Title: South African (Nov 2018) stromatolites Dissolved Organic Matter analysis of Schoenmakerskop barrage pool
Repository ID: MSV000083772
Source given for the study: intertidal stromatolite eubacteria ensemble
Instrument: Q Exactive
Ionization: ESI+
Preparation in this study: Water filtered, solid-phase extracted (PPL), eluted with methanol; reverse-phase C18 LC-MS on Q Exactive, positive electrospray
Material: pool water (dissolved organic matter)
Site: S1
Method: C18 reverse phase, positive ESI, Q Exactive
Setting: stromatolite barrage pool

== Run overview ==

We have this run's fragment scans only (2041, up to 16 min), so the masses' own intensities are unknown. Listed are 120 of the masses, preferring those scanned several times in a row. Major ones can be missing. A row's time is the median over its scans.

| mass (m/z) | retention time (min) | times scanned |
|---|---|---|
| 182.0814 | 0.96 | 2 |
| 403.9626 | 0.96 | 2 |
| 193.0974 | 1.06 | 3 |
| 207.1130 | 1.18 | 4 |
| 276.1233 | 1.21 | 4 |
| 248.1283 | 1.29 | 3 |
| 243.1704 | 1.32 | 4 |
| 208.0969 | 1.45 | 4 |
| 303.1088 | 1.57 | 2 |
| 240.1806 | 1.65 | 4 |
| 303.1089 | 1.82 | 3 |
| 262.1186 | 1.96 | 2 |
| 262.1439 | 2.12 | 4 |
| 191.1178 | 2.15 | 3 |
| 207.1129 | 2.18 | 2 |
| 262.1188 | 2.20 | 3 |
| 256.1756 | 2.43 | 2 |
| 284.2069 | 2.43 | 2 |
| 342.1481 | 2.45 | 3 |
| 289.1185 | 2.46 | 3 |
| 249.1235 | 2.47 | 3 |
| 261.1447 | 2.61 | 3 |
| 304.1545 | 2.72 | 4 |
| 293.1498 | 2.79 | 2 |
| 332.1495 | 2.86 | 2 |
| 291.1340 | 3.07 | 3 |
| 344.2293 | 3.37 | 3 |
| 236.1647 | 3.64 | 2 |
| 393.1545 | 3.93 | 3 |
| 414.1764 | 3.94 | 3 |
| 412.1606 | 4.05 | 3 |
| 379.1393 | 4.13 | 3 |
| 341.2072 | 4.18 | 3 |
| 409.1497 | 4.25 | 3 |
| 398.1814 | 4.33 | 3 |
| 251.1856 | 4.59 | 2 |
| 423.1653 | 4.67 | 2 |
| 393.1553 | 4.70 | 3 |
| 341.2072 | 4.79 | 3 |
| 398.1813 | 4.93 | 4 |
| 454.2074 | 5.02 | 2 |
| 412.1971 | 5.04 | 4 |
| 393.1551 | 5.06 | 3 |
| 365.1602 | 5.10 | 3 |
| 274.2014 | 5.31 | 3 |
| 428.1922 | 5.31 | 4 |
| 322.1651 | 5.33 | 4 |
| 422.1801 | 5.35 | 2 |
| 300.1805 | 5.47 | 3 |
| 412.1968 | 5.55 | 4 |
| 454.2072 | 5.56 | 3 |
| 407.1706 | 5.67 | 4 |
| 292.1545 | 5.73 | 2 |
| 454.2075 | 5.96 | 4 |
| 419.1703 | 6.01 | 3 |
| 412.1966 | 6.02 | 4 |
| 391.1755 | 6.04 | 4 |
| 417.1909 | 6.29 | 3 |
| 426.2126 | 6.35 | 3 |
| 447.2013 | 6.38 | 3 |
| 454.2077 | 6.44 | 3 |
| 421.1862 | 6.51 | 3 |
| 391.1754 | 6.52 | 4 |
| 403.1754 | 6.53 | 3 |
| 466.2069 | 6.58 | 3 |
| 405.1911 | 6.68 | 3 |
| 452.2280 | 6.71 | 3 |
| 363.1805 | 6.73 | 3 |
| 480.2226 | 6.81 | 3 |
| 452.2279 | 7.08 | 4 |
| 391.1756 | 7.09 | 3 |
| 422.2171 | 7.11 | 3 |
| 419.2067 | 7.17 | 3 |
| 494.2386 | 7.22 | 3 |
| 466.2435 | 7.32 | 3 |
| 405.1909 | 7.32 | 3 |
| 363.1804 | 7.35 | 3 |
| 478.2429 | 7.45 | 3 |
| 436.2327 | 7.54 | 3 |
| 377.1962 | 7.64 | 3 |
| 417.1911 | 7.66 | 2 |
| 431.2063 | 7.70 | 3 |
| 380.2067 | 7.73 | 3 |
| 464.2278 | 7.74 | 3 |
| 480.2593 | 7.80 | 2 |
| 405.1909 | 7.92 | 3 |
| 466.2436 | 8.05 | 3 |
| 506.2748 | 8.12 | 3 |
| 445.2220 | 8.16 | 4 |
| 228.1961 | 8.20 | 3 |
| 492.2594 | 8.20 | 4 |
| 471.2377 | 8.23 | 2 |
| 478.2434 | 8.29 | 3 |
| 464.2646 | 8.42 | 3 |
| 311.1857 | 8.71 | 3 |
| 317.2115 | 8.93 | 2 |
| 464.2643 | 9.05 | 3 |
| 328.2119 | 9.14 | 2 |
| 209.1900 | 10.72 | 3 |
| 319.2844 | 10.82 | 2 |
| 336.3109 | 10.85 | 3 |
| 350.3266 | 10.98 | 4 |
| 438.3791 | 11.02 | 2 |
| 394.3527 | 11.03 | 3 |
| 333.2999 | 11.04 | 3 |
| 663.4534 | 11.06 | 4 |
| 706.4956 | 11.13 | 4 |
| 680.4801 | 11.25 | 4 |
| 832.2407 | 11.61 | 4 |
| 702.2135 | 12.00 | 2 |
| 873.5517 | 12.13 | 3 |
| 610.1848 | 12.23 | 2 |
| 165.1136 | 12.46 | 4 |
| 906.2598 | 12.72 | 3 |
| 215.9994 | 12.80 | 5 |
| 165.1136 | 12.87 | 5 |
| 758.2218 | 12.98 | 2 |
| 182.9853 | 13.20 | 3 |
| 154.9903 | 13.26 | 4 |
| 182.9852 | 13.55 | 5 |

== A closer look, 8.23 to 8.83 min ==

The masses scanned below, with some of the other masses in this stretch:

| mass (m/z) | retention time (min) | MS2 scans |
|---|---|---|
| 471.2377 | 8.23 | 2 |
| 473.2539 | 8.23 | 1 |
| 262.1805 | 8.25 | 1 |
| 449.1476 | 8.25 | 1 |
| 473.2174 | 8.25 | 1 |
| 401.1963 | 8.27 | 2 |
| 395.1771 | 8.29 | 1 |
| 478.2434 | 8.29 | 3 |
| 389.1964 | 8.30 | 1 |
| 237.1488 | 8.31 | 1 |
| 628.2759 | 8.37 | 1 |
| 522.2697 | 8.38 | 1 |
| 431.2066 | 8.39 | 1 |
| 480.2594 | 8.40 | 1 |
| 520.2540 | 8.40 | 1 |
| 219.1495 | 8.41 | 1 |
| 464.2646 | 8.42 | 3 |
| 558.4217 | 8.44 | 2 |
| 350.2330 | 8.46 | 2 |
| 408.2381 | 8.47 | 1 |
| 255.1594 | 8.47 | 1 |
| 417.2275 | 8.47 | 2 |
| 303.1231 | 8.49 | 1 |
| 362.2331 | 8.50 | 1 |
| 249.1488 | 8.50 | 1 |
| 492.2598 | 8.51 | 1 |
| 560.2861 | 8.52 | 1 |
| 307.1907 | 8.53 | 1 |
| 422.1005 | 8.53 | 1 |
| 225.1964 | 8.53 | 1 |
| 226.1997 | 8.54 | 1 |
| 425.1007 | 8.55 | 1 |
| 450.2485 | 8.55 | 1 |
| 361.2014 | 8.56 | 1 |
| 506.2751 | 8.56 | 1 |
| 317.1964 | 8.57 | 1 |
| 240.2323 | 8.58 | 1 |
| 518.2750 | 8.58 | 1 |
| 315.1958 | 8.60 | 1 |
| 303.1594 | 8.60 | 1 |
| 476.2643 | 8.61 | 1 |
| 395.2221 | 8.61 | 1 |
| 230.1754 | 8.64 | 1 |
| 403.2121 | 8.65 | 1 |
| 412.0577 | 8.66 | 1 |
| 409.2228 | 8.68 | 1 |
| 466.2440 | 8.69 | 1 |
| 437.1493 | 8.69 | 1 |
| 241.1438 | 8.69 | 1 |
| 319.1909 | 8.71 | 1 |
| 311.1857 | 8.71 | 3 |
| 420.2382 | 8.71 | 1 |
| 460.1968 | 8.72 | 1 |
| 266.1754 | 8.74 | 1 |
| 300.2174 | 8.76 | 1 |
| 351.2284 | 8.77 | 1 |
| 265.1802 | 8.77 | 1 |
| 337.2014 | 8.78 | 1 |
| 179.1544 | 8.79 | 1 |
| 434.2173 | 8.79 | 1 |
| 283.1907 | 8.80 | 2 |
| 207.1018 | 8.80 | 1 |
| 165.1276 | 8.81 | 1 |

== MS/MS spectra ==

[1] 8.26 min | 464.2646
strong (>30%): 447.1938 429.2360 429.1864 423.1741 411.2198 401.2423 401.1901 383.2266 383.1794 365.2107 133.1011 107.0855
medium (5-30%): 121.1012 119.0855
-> C25H38NO7+; most likely C25H34O7 as [M+NH4]+. No structure assigned. Estimated probability 0.93.
Peak assignments: 107.0855 = C8H11+ | 119.0855 = C9H11+ | 121.1012 = C9H13+ | 133.1011 = C10H13+ | 365.2107 = C24H29O3+

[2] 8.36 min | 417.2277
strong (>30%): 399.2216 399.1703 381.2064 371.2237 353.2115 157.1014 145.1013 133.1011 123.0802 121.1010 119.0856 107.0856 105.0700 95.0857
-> C24H33O6+; most likely C24H32O6 as [M+H]+. No structure assigned. Estimated probability 0.75.
Peak assignments: 95.0857 = C7H11+ | 105.0700 = C8H9+ | 107.0856 = C8H11+ | 119.0856 = C9H11+ | 121.1010 = C9H13+ | 123.0802 = C8H11O+ | 133.1011 = C10H13+ | 145.1013 = C11H13+ | 157.1014 = C12H13+ | 353.2115 = C23H29O3+ | 381.2064 = C24H29O4+

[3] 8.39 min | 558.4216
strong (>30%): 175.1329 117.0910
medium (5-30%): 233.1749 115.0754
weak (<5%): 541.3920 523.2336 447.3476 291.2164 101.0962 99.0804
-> [M+NH4]+ of C27H56O10; best candidate, uncertain: PPG (9), CC(O)COC(C)COC(C)COC(C)COC(C)COC(C)COC(C)COC(C)COC(C)CO. Estimated probability 0.67.
Peak assignments: 99.0804 = C6H11O+ | 115.0754 = C6H11O2+ | 117.0910 = C6H13O2+ | 175.1329 = C9H19O3+ | 233.1749 = C12H25O4+
Chance of each structure for C27H56O10 [M+NH4]+: PPG (9), CC(O)COC(C)COC(C)COC(C)COC(C)COC(C)COC(C)COC(C)COC(C)CO, p=67% | something else, p=33%

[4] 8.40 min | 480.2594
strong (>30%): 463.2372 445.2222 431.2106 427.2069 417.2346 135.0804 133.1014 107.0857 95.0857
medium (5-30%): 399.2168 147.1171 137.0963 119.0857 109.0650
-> Composition C25H38NO8+; not identified further. Estimated probability 0.98.
Peak assignments: 95.0857 = C7H11+ | 107.0857 = C8H11+ | 109.0650 = C7H9O+ | 119.0857 = C9H11+ | 133.1014 = C10H13+ | 135.0804 = C9H11O+ | 137.0963 = C9H13O+ | 147.1171 = C11H15+ | 399.2168 = C24H31O5+ | 417.2346 = C20H35NO8+• | 445.2222 = C25H33O7+

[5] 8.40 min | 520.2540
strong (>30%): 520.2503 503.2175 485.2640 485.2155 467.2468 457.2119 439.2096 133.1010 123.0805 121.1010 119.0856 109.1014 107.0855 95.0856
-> Neutral losses: H2O + NH3 to 485.2155. Low-mass fragments fit 133.1010 C10H13+, 123.0805 C8H11O+, 121.1010 C9H13+, 119.0856 C9H11+, 109.1014 C8H13+, 107.0855 C8H11+, 95.0856 C7H11+.

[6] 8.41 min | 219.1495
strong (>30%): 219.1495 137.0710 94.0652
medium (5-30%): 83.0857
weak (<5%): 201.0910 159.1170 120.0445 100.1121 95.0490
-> Likely 1-cyclohexyl-3-phenylurea, O=C(Nc1ccccc1)NC1CCCCC1 (C13H18N2O, [M+H]+). Estimated probability 0.76. Likely class: Benzene and substituted derivatives.
Peak assignments: 83.0857 = C6H11+ | 94.0652 = C6H8N+ | 100.1121 = C6H14N+ | 137.0710 = C7H9N2O+ | 219.1495 = precursor
Chance of each structure for C13H18N2O [M+H]+: 1-cyclohexyl-3-phenylurea, O=C(Nc1ccccc1)NC1CCCCC1, p=76% | something else, p=24%

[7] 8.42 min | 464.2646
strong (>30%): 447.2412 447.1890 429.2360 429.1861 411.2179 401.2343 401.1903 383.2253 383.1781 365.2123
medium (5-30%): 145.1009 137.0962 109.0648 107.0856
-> C25H38NO7+; most likely C25H34O7 as [M+NH4]+. No structure assigned. Estimated probability 0.95.
Peak assignments: 107.0856 = C8H11+ | 109.0648 = C7H9O+ | 137.0962 = C9H13O+ | 145.1009 = C11H13+

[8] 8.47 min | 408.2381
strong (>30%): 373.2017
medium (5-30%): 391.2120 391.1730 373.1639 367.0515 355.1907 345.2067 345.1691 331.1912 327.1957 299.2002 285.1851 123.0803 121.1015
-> C22H34NO6+; most likely C22H30O6 as [M+NH4]+. No structure assigned. Estimated probability 0.99.
Peak assignments: 121.1015 = C9H13+ | 123.0803 = C8H11O+ | 285.1851 = C19H25O2+ | 299.2002 = C20H27O2+ | 327.1957 = C21H27O3+ | 331.1912 = C20H27O4+ | 345.1691 = C20H25O5+ | 345.2067 = C21H29O4+ | 355.1907 = C22H27O4+ | 373.2017 = C22H29O5+ | 391.2120 = C22H31O6+

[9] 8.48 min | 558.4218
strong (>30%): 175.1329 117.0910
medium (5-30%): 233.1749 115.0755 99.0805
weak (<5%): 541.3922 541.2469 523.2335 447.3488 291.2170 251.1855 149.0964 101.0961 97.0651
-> [M+NH4]+ of C27H56O10; best candidate, uncertain: PPG (9), CC(O)COC(C)COC(C)COC(C)COC(C)COC(C)COC(C)COC(C)COC(C)CO. Estimated probability 0.66. Likely class: Organooxygen compounds.
Peak assignments: 99.0805 = C6H11O+ | 101.0961 = C6H13O+ | 115.0755 = C6H11O2+ | 117.0910 = C6H13O2+ | 175.1329 = C9H19O3+ | 233.1749 = C12H25O4+
Chance of each structure for C27H56O10 [M+NH4]+: PPG (9), CC(O)COC(C)COC(C)COC(C)COC(C)COC(C)COC(C)COC(C)COC(C)CO, p=66% | something else, p=34%

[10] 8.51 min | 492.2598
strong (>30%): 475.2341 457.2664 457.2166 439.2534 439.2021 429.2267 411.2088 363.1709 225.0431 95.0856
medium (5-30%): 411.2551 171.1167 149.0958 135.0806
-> C26H38NO8+; most likely C26H34O8 as [M+NH4]+. No structure assigned. Estimated probability 0.90.
Peak assignments: 95.0856 = C7H11+ | 135.0806 = C9H11O+ | 149.0958 = C10H13O+ | 171.1167 = C13H15+ | 429.2267 = C25H33O6+

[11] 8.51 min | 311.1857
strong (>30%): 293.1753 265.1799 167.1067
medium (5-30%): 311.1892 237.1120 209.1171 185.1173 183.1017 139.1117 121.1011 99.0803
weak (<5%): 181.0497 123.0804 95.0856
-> C17H27O5+; most likely C17H26O5 as [M+H]+. No structure assigned. This scan alone may not settle the call. Estimated probability 0.72.
Peak assignments: 99.0803 = C6H11O+ | 121.1011 = C9H13+ | 123.0804 = C8H11O+ | 139.1117 = C9H15O+ | 167.1067 = C10H15O2+ | 181.0497 = C9H9O4+ | 183.1017 = C10H15O3+ | 185.1173 = C10H17O3+ | 209.1171 = C12H17O3+ | 237.1120 = C13H17O4+ | 265.1799 = C16H25O3+ | 293.1753 = C17H25O4+

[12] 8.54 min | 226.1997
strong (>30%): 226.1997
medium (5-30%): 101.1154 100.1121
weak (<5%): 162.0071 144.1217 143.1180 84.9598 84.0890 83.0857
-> Dicyclohexylurea, O=C(NC1CCCCC1)NC1CCCCC1; C13H24N2O, [M+H]+. No standard was run. Estimated probability 0.91. Likely class: Organic carbonic acids and derivatives. What was isolated is the M+1 isotope of that ion.

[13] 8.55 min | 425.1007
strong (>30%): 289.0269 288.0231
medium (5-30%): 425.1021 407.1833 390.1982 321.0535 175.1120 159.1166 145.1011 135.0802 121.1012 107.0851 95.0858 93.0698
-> Low-mass fragments fit 159.1166 C12H15+, 145.1011 C11H13+, 135.0802 C9H11O+, 121.1012 C9H13+, 107.0851 C8H11+, 95.0858 C7H11+, 93.0698 C7H9+.

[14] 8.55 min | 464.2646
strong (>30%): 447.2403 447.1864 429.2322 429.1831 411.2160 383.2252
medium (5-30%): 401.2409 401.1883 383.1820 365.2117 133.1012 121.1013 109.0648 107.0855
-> Composition C25H38NO7+; not identified further. Estimated probability 0.98.
Peak assignments: 107.0855 = C8H11+ | 109.0648 = C7H9O+ | 121.1013 = C9H13+ | 133.1012 = C10H13+ | 365.2117 = C24H29O3+ | 401.2409 = C20H35NO7+• | 411.2160 = C25H31O5+

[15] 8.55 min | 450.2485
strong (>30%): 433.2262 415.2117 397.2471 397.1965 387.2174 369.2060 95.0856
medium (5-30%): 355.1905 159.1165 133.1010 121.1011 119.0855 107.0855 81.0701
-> C24H36NO7+; most likely C24H32O7 as [M+NH4]+. No structure assigned. Estimated probability 0.88.
Peak assignments: 81.0701 = C6H9+ | 95.0856 = C7H11+ | 107.0855 = C8H11+ | 119.0855 = C9H11+ | 121.1011 = C9H13+ | 133.1010 = C10H13+ | 159.1165 = C12H15+ | 355.1905 = C22H27O4+ | 369.2060 = C23H29O4+ | 387.2174 = C23H31O5+ | 415.2117 = C24H31O6+

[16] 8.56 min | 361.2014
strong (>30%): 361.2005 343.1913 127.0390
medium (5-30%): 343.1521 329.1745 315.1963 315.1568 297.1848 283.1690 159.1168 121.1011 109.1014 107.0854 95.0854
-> Composition C21H29O5+; not identified further. Estimated probability 1.00.
Peak assignments: 95.0854 = C7H11+ | 107.0854 = C8H11+ | 109.1014 = C8H13+ | 121.1011 = C9H13+ | 127.0390 = C6H7O3+ | 159.1168 = C12H15+ | 283.1690 = C19H23O2+ | 297.1848 = C20H25O2+ | 315.1963 = C20H27O3+ | 329.1745 = C20H25O4+ | 361.2005 = precursor

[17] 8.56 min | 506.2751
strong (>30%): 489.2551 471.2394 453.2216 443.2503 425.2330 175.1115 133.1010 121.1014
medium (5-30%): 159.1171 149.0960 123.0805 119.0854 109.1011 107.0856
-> Ion formula probably C27H40NO8+. Estimated probability 0.59.
Peak assignments: 107.0856 = C8H11+ | 109.1011 = C8H13+ | 119.0854 = C9H11+ | 121.1014 = C9H13+ | 123.0805 = C8H11O+ | 133.1010 = C10H13+ | 149.0960 = C10H13O+ | 159.1171 = C12H15+ | 175.1115 = C12H15O+ | 425.2330 = C26H33O5+ | 443.2503 = C22H37NO8+•

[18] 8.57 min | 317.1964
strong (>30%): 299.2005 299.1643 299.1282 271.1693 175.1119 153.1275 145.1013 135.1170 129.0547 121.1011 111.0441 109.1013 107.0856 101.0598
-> C16H29O6+; most likely C16H28O6 as [M+H]+. No structure assigned. This scan alone may not settle the call. Estimated probability 0.90.
Peak assignments: 101.0598 = C5H9O2+ | 107.0856 = C8H11+ | 109.1013 = C8H13+ | 111.0441 = C6H7O2+ | 121.1011 = C9H13+ | 129.0547 = C6H9O3+ | 135.1170 = C10H15+ | 145.1013 = C11H13+ | 153.1275 = C10H17O+

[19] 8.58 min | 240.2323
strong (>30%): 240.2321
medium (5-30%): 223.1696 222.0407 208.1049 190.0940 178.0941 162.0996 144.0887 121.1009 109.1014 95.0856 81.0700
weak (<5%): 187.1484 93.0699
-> Ion formula probably C15H30NO+.

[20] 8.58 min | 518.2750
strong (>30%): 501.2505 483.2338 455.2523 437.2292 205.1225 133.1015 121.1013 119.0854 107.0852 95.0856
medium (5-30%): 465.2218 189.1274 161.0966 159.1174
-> Ion formula probably C28H40NO8+. Estimated probability 0.79.
Peak assignments: 95.0856 = C7H11+ | 107.0852 = C8H11+ | 119.0854 = C9H11+ | 121.1013 = C9H13+ | 133.1015 = C10H13+ | 159.1174 = C12H15+ | 161.0966 = C11H13O+ | 189.1274 = C13H17O+ | 205.1225 = C13H17O2+ | 455.2523 = C23H37NO8+•

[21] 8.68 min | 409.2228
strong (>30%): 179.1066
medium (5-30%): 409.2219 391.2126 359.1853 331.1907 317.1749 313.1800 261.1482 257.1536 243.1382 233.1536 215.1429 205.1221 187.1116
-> Composition C22H33O7+; not identified further. Estimated probability 0.93.
Peak assignments: 179.1066 = C11H15O2+ | 187.1116 = C13H15O+ | 205.1221 = C13H17O2+ | 215.1429 = C15H19O+ | 233.1536 = C15H21O2+ | 243.1382 = C16H19O2+ | 257.1536 = C17H21O2+ | 261.1482 = C16H21O3+ | 313.1800 = C20H25O3+ | 317.1749 = C19H25O4+ | 331.1907 = C20H27O4+ | 359.1853 = C21H27O5+ | 391.2126 = C22H31O6+ | 409.2219 = precursor

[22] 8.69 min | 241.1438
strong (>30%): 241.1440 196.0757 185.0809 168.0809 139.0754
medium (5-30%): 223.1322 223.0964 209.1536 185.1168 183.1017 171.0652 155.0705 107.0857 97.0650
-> C13H21O4+; most likely C13H20O4 as [M+H]+. No structure assigned. Estimated probability 0.83.
Peak assignments: 97.0650 = C6H9O+ | 107.0857 = C8H11+ | 139.0754 = C8H11O2+ | 155.0705 = C8H11O3+ | 171.0652 = C8H11O4+ | 183.1017 = C10H15O3+ | 185.0809 = C9H13O4+ | 185.1168 = C10H17O3+ | 223.1322 = C13H19O3+ | 241.1440 = precursor

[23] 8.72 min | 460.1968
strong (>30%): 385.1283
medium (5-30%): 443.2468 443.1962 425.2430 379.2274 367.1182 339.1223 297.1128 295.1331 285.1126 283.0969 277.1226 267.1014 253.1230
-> C24H30NO8+; most likely C24H26O8 as [M+NH4]+. No structure assigned. Estimated probability 0.98.
Peak assignments: 253.1230 = C17H17O2+ | 267.1014 = C17H15O3+ | 277.1226 = C19H17O2+ | 283.0969 = C17H15O4+ | 285.1126 = C17H17O4+ | 295.1331 = C19H19O3+ | 297.1128 = C18H17O4+ | 339.1223 = C20H19O5+ | 367.1182 = C21H19O6+ | 385.1283 = C21H21O7+
Chance of each structure for C24H26O8 [M+NH4]+: berkeleyacetal C, CC1OC2OC(=O)C3(C)CC4C5(CO5)C5=CC(=O)OC(C)(C)C5=CC(=O)C4(C)C(C1=O)C23, p=10% | something else, p=90%

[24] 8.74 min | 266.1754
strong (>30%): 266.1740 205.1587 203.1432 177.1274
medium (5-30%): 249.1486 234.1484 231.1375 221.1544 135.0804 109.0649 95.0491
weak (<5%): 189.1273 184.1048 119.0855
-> Composition C15H24NO3+; not identified further. Estimated probability 1.00.
Peak assignments: 95.0491 = C6H7O+ | 109.0649 = C7H9O+ | 119.0855 = C9H11+ | 135.0804 = C9H11O+ | 177.1274 = C12H17O+ | 203.1432 = C14H19O+ | 205.1587 = C14H21O+ | 221.1544 = C14H21O2+ | 231.1375 = C15H19O2+ | 234.1484 = C14H20NO2+ | 249.1486 = C15H21O3+ | 266.1740 = precursor

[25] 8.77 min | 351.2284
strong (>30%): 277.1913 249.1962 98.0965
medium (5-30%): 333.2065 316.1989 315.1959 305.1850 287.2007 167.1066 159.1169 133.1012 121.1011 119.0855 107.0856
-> C19H31N2O4+; most likely C19H30N2O4 as [M+H]+. No structure assigned. Estimated probability 0.95. Likely class: Carboxylic acids and derivatives.
Peak assignments: 98.0965 = C6H12N+ | 107.0856 = C8H11+ | 119.0855 = C9H11+ | 121.1011 = C9H13+ | 133.1012 = C10H13+ | 159.1169 = C12H15+ | 167.1066 = C10H15O2+ | 249.1962 = C15H25N2O+ | 277.1913 = C16H25N2O2+ | 305.1850 = C17H25N2O3+
Chance of each structure: CCCC(C(=O)OCC)N1C(=O)C2CC3CCCCC3N2C(=O)C1C as [M+H]+, p=19% | Perindopril, CCCC(NC(C)C(=O)N1C(C(=O)O)CC2CCCCC21)C(=O)OCC as [M+H-H2O]+, p=10% | something else, p=71%

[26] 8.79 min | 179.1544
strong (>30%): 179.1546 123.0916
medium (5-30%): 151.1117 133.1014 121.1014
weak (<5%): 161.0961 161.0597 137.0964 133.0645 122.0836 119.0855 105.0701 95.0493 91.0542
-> Composition C11H19N2+; not identified further. Estimated probability 0.99.
Peak assignments: 91.0542 = C7H7+ | 105.0701 = C8H9+ | 119.0855 = C9H11+ | 121.1014 = C9H13+ | 122.0836 = C7H10N2+• | 123.0916 = C7H11N2+ | 133.1014 = C10H13+ | 179.1546 = precursor

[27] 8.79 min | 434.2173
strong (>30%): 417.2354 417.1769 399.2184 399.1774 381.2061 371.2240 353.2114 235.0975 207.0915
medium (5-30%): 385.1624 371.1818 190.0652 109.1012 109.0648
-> Ion formula probably C23H32NO7+.

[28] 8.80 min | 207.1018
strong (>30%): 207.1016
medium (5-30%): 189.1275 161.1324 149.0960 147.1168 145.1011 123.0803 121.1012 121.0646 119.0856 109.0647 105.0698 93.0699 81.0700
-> Composition C12H15O3+; not identified further. Estimated probability 1.00.
Peak assignments: 81.0700 = C6H9+ | 93.0699 = C7H9+ | 105.0698 = C8H9+ | 109.0647 = C7H9O+ | 119.0856 = C9H11+ | 121.0646 = C8H9O+ | 121.1012 = C9H13+ | 123.0803 = C8H11O+ | 145.1011 = C11H13+ | 149.0960 = C10H13O+ | 207.1016 = precursor

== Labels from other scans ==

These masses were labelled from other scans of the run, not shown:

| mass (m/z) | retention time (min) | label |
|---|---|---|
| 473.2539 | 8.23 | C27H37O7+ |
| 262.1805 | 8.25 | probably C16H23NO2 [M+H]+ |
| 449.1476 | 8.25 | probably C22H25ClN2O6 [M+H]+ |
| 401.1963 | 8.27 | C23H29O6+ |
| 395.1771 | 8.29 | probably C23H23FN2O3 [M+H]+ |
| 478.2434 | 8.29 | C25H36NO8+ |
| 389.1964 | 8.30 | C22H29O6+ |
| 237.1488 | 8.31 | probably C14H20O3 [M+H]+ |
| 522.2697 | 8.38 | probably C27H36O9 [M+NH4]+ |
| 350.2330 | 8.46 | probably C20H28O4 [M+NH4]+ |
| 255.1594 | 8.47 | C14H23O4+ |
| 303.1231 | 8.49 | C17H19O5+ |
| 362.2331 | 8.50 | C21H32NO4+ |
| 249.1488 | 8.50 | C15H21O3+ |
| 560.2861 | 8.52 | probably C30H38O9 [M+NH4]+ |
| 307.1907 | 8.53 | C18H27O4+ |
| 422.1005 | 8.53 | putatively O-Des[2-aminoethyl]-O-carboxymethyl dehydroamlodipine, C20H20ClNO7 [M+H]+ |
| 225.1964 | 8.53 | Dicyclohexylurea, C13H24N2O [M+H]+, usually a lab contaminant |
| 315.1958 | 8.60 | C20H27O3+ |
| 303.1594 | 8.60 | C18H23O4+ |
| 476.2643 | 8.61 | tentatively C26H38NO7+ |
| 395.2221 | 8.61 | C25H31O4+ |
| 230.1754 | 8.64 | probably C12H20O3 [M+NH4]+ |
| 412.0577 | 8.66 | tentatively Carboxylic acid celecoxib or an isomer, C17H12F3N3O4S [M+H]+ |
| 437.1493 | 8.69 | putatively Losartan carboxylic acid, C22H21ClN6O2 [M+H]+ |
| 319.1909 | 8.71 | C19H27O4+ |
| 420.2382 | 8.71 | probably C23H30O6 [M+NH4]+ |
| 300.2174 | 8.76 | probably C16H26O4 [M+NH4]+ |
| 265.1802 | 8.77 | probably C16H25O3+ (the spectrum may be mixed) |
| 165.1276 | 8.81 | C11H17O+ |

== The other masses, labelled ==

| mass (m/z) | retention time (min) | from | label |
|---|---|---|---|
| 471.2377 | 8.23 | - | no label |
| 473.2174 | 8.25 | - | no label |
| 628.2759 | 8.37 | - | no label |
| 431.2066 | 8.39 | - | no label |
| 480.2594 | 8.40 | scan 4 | C25H38NO8+ |
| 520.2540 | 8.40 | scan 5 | no label |
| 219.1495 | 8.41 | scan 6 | likely 1-cyclohexyl-3-phenylurea, C13H18N2O [M+H]+ |
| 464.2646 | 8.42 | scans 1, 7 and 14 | probably C25H34O7 [M+NH4]+ |
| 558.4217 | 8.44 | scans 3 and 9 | tentatively PPG (9), C27H56O10 [M+NH4]+, usually a lab contaminant |
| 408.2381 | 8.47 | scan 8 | probably C22H30O6 [M+NH4]+ |
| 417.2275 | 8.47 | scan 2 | probably C24H32O6 [M+H]+ |
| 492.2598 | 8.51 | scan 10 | probably C26H34O8 [M+NH4]+ |
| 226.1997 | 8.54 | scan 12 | perhaps an isotope peak of C13H25N2O+ |
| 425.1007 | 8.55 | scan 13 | no label |
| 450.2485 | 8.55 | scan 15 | probably C24H32O7 [M+NH4]+ |
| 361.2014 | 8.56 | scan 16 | C21H29O5+ |
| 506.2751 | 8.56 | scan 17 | tentatively C27H40NO8+ |
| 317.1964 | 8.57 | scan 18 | probably C16H28O6 [M+H]+ |
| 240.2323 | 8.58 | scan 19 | tentatively C15H30NO+ |
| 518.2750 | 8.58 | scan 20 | tentatively C28H40NO8+ |
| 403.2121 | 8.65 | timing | probably [M+H]+ of the molecule that gives 420.2382 (C23H30O6) |
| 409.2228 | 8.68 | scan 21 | C22H33O7+ |
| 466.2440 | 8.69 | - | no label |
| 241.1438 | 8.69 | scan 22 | probably C13H20O4 [M+H]+ |
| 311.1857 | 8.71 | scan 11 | probably C17H26O5 [M+H]+ |
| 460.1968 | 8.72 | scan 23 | probably C24H26O8 [M+NH4]+ |
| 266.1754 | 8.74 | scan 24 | C15H24NO3+ |
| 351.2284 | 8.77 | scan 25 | probably C19H30N2O4 [M+H]+ |
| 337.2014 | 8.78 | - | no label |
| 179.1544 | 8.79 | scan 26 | C11H19N2+ |
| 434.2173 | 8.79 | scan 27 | tentatively C23H32NO7+ |
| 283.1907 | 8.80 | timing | probably [M+H]+ of the molecule that gives 300.2174 (C16H26O4) |
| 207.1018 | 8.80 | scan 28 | C12H15O3+ |

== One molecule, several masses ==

- At 8.71 min, 2 masses probably come from one molecule, C23H30O6: 420.2382 [M+NH4]+ and 403.2121 [M+H]+.
- At 8.76 min, 2 masses probably come from one molecule, C16H26O4: 300.2174 [M+NH4]+ and 283.1907 [M+H]+.